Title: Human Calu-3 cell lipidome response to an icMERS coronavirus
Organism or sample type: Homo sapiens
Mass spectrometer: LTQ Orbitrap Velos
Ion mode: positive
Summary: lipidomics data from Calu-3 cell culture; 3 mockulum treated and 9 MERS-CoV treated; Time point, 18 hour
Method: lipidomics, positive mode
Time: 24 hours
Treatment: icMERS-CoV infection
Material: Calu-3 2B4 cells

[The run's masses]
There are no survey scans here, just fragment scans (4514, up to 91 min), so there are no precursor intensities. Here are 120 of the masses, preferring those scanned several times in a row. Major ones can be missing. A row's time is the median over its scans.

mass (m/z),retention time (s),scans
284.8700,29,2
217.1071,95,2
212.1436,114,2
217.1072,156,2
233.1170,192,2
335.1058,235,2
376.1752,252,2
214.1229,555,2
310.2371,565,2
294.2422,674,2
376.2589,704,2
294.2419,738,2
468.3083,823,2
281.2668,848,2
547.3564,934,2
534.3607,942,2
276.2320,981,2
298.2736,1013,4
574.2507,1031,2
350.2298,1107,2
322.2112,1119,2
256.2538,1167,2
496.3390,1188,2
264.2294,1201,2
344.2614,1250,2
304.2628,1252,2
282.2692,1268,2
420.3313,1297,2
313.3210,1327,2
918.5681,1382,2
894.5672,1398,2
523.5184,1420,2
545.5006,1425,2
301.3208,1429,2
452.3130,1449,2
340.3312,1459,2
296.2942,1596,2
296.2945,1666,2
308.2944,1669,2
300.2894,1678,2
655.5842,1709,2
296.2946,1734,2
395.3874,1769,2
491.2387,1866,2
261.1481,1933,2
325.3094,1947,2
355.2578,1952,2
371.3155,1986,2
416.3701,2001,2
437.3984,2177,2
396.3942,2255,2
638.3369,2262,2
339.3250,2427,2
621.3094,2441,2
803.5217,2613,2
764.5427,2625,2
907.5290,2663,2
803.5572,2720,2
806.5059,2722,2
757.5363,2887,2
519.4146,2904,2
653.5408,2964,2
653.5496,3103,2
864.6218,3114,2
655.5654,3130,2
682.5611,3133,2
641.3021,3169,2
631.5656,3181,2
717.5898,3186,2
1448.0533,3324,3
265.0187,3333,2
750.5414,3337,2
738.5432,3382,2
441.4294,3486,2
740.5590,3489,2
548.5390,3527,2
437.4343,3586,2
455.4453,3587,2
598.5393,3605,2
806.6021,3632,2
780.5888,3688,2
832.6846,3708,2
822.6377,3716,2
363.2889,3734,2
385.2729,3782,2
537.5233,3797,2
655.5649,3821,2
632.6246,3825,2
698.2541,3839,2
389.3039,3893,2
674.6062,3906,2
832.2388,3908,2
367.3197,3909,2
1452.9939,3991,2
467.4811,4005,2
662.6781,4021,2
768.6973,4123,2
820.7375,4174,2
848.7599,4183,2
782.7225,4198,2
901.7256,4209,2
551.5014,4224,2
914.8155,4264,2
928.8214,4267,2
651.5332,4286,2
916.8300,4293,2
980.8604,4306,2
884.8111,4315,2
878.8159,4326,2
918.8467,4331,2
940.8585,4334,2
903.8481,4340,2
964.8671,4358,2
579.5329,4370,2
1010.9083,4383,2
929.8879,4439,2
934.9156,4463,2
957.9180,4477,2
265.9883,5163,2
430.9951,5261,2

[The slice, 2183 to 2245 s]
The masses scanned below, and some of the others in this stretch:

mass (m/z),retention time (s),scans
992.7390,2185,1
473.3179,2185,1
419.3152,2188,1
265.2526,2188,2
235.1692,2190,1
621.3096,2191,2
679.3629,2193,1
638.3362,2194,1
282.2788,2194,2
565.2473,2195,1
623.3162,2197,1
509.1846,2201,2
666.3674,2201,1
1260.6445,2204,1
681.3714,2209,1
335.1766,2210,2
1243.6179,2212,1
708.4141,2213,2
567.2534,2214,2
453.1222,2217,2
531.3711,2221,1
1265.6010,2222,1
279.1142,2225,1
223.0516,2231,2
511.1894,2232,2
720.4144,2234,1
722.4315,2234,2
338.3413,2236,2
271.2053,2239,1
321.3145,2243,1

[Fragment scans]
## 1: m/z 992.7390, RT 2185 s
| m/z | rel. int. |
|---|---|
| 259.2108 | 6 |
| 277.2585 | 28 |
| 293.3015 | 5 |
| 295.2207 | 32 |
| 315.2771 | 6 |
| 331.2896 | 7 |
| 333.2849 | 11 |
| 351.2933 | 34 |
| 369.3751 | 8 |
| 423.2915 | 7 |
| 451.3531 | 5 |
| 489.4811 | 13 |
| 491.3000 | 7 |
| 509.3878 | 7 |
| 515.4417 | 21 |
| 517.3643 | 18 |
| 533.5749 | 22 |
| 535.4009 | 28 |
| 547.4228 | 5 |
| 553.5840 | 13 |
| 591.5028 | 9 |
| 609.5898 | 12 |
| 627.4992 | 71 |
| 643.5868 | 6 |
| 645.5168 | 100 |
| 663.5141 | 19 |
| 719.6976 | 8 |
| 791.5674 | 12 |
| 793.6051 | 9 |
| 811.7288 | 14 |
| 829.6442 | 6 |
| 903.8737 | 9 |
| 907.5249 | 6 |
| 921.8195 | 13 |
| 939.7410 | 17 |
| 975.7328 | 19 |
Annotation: Best ion formula, uncertain: C57H102NO12+. Estimated probability 0.64.
Peak assignments:
  351.2933: C25H37N+•
  491.3000: C28H43O7+
  627.4992: C40H67O5+
  643.5868: C39H79O6+
  791.5674: C46H79O10+
  793.6051: C43H85O12+
  939.7410: C54H101NO11+•
  975.7328: C57H101NO11+•

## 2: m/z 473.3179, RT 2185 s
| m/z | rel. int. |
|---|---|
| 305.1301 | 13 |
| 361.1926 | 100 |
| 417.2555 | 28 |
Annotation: Ion C29H46O3P+, likely [M+H]+ of C29H45O3P; structure open. Estimated probability 0.70.
Peak assignments:
  305.1301: C17H22O3P+
  361.1926: C21H30O3P+
  417.2555: C25H38O3P+

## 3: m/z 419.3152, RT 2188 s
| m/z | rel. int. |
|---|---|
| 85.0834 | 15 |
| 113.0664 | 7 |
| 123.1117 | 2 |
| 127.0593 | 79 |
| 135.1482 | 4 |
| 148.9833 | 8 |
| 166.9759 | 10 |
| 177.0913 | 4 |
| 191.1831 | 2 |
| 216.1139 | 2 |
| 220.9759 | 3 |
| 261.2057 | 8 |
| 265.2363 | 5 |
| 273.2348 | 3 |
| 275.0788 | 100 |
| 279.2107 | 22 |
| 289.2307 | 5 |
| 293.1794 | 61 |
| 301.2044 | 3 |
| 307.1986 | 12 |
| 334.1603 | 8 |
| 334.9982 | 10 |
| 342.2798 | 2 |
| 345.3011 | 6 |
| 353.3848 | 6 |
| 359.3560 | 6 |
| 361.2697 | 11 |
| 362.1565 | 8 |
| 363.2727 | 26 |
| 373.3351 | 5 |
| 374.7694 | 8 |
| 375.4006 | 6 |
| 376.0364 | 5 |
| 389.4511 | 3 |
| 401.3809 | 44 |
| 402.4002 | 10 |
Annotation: The ion is C26H43O4+. This scan alone may not settle the call. Much of the strong signal is not assigned to this ion.

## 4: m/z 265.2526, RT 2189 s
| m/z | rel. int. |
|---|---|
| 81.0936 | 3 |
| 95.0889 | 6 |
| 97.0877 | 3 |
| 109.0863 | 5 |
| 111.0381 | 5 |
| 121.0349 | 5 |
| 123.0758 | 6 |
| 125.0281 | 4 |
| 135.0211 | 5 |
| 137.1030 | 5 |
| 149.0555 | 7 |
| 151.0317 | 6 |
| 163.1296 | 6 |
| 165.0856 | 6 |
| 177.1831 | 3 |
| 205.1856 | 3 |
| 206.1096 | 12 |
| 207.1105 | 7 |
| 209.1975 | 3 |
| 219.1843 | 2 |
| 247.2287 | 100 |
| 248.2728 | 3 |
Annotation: Best ion formula, uncertain: C18H33O+. This ion alone may not settle the call. Much of the strong signal is not assigned to this ion.

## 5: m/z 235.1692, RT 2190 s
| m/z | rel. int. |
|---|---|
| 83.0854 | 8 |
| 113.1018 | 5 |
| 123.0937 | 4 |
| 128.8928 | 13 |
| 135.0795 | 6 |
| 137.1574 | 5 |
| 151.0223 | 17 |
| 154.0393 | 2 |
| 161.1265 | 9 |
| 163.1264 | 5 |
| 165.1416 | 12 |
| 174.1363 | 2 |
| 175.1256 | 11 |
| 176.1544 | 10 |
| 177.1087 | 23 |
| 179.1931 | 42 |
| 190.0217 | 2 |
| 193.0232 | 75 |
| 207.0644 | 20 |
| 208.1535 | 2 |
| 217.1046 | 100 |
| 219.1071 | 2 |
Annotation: Best ion formula, uncertain: C15H23O2+. This scan alone may not settle the call. Much of the strong signal is not assigned to this ion.

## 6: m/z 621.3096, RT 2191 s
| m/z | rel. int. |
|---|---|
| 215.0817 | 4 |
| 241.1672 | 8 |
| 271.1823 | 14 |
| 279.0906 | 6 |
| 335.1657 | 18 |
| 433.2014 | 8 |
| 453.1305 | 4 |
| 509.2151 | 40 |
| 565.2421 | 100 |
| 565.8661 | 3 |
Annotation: The ion is C33H51O7P2+. This scan alone may not settle the call. Much of the strong signal is not assigned to this ion.

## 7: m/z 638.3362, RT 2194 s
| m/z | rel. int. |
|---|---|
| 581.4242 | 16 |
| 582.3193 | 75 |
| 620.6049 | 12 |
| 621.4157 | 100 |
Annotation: Best ion formula, uncertain: C33H54NO7P2+. This ion alone may not settle the call. Much of the strong signal is not assigned to this ion.

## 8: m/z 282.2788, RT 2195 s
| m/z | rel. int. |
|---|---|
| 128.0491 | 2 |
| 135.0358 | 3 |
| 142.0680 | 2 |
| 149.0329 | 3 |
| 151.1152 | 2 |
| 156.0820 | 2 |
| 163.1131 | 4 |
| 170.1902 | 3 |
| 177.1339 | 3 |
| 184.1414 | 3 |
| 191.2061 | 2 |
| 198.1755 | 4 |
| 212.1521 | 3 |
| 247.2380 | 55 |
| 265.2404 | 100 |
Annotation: Best ion formula, uncertain: C18H36NO+.

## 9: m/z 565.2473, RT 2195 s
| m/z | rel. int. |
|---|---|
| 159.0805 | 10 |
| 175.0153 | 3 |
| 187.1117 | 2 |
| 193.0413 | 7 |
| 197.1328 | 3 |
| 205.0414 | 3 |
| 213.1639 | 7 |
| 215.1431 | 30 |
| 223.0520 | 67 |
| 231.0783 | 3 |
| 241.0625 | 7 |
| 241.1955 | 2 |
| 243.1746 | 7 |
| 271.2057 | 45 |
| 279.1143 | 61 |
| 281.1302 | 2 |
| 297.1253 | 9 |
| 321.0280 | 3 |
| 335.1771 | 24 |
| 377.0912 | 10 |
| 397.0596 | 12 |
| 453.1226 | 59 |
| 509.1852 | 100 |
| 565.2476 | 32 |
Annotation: Best ion formula, uncertain: C29H43O7P2+. Estimated probability 0.58.
Peak assignments:
  159.0805: C11H11O+
  213.1639: C16H21+
  215.1431: C15H19O+
  223.0520: C11H12O3P+
  241.0625: C11H14O4P+
  243.1746: C17H23O+
  271.2057: C19H27O+
  279.1143: C15H20O3P+
  297.1253: C15H22O4P+
  335.1771: C19H28O3P+
  377.0912: C15H23O7P2+
  397.0596: C17H19O7P2+
  453.1226: C21H27O7P2+
  509.1852: C25H35O7P2+
  565.2476: precursor

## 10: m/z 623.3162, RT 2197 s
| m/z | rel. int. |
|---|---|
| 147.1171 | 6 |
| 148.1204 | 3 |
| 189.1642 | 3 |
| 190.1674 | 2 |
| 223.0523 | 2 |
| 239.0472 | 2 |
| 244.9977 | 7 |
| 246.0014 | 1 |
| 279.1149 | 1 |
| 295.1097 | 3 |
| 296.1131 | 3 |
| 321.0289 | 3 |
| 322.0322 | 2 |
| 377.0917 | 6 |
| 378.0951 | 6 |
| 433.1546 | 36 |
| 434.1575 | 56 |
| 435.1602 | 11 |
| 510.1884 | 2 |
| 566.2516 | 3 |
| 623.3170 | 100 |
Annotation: Best ion formula, uncertain: C33H51O7P2+. What was isolated is the M+2 isotope of that ion.

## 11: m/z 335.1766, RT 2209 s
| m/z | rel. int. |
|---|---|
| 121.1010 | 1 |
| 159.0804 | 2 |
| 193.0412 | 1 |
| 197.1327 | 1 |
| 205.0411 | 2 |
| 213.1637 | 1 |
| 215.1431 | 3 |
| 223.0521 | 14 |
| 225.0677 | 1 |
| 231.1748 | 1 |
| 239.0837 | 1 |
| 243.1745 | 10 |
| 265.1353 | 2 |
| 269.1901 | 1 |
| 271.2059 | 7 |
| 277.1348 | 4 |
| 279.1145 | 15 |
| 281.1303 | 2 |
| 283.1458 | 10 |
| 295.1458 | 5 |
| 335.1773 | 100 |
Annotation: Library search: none. Ranked ion formulas (unconfirmed): C20H28ClO2+, score 0.37. Losses from the precursor: C4H8 to 279.1145.

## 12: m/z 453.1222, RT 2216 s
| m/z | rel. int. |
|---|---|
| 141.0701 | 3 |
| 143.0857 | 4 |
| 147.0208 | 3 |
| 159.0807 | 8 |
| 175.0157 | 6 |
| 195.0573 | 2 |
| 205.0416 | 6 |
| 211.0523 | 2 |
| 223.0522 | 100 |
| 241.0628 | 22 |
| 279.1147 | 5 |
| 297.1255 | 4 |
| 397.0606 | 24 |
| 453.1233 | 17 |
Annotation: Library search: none. Ranked ion formulas (unconfirmed): C21H27O7P2+, score 0.30. Losses from the precursor: C4H8 to 397.0606.

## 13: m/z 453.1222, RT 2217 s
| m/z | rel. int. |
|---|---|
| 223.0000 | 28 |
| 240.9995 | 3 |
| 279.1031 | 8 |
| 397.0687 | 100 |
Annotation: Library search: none. Formula: undetermined.

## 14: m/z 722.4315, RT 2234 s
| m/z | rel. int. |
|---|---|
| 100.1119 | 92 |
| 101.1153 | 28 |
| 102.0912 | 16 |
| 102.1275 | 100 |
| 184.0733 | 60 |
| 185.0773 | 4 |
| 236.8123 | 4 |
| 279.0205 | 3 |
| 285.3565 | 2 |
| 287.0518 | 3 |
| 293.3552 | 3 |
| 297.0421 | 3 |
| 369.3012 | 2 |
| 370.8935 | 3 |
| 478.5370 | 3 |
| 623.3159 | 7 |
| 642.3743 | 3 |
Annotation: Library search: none. Formula: undetermined. By mass alone: 102.1275 C6H16N+, 102.0912 C5H12NO+, 100.1119 C6H14N+.

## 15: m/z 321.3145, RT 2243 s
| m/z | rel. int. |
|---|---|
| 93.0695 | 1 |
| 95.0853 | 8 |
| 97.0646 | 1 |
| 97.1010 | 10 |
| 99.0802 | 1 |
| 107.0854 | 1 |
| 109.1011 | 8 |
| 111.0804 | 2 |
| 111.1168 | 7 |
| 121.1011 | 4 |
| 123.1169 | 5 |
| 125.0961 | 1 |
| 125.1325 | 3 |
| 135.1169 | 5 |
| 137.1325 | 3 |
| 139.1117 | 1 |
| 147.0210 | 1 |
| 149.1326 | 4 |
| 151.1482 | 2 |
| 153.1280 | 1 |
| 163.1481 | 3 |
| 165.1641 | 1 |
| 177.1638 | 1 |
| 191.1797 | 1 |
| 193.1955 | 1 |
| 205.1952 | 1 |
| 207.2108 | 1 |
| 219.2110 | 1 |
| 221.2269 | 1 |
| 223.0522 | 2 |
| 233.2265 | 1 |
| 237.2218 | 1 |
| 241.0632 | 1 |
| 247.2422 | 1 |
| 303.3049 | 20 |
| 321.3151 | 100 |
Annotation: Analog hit: Lactobacillic acid | CCCCCCC1CC1CCCCCCCCCC(=O)O | [M+H-H2O]+ | delta +42.0470 | +C3H6. Ion formula C22H41O+.
Peak assignments:
  93.0695: C7H9+
  95.0853: C7H11+
  97.0646: C6H9O+
  97.1010: C7H13+
  99.0802: C6H11O+
  107.0854: C8H11+
  109.1011: C8H13+
  111.0804: C7H11O+
  111.1168: C8H15+
  121.1011: C9H13+
  123.1169: C9H15+
  125.0961: C8H13O+
  125.1325: C9H17+
  135.1169: C10H15+
  137.1325: C10H17+
  139.1117: C9H15O+
  149.1326: C11H17+
  151.1482: C11H19+
  153.1280: C10H17O+
  163.1481: C12H19+
  165.1641: C12H21+
  177.1638: C13H21+
  191.1797: C14H23+
  193.1955: C14H25+
  205.1952: C15H25+
  207.2108: C15H27+
  219.2110: C16H27+
  221.2269: C16H29+
  233.2265: C17H29+
  237.2218: C16H29O+
  247.2422: C18H31+
  303.3049: C22H39+
  321.3151: precursor

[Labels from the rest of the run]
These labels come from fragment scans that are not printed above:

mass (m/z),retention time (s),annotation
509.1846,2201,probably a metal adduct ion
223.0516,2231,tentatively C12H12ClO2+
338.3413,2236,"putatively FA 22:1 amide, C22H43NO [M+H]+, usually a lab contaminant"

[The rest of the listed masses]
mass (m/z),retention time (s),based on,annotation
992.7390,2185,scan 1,tentatively C57H102NO12+
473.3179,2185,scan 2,probably C29H45O3P [M+H]+
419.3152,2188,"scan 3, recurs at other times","probably C26H43O4+ (the spectrum may be mixed) (perhaps background, or a peak's tail)"
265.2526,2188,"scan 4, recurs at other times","tentatively C18H33O+ (the spectrum may be mixed) (perhaps background, or a peak's tail)"
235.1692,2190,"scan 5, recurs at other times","tentatively C15H23O2+ (the spectrum may be mixed) (perhaps background, or a peak's tail)"
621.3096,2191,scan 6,probably C33H51O7P2+ (the spectrum may be mixed)
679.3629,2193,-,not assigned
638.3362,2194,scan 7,tentatively C33H54NO7P2+ (the spectrum may be mixed)
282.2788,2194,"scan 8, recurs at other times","tentatively C18H36NO+ (perhaps background, or a peak's tail)"
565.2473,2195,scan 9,tentatively C29H43O7P2+
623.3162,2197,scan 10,perhaps an isotope peak of C33H51O7P2+
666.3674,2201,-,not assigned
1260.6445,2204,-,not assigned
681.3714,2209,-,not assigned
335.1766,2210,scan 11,not assigned
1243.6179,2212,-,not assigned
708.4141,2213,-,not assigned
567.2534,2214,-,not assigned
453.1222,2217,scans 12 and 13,not assigned
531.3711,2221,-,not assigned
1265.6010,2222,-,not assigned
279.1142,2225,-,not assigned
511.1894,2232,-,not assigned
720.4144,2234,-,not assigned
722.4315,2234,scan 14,not assigned
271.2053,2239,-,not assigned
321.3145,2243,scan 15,C22H41O+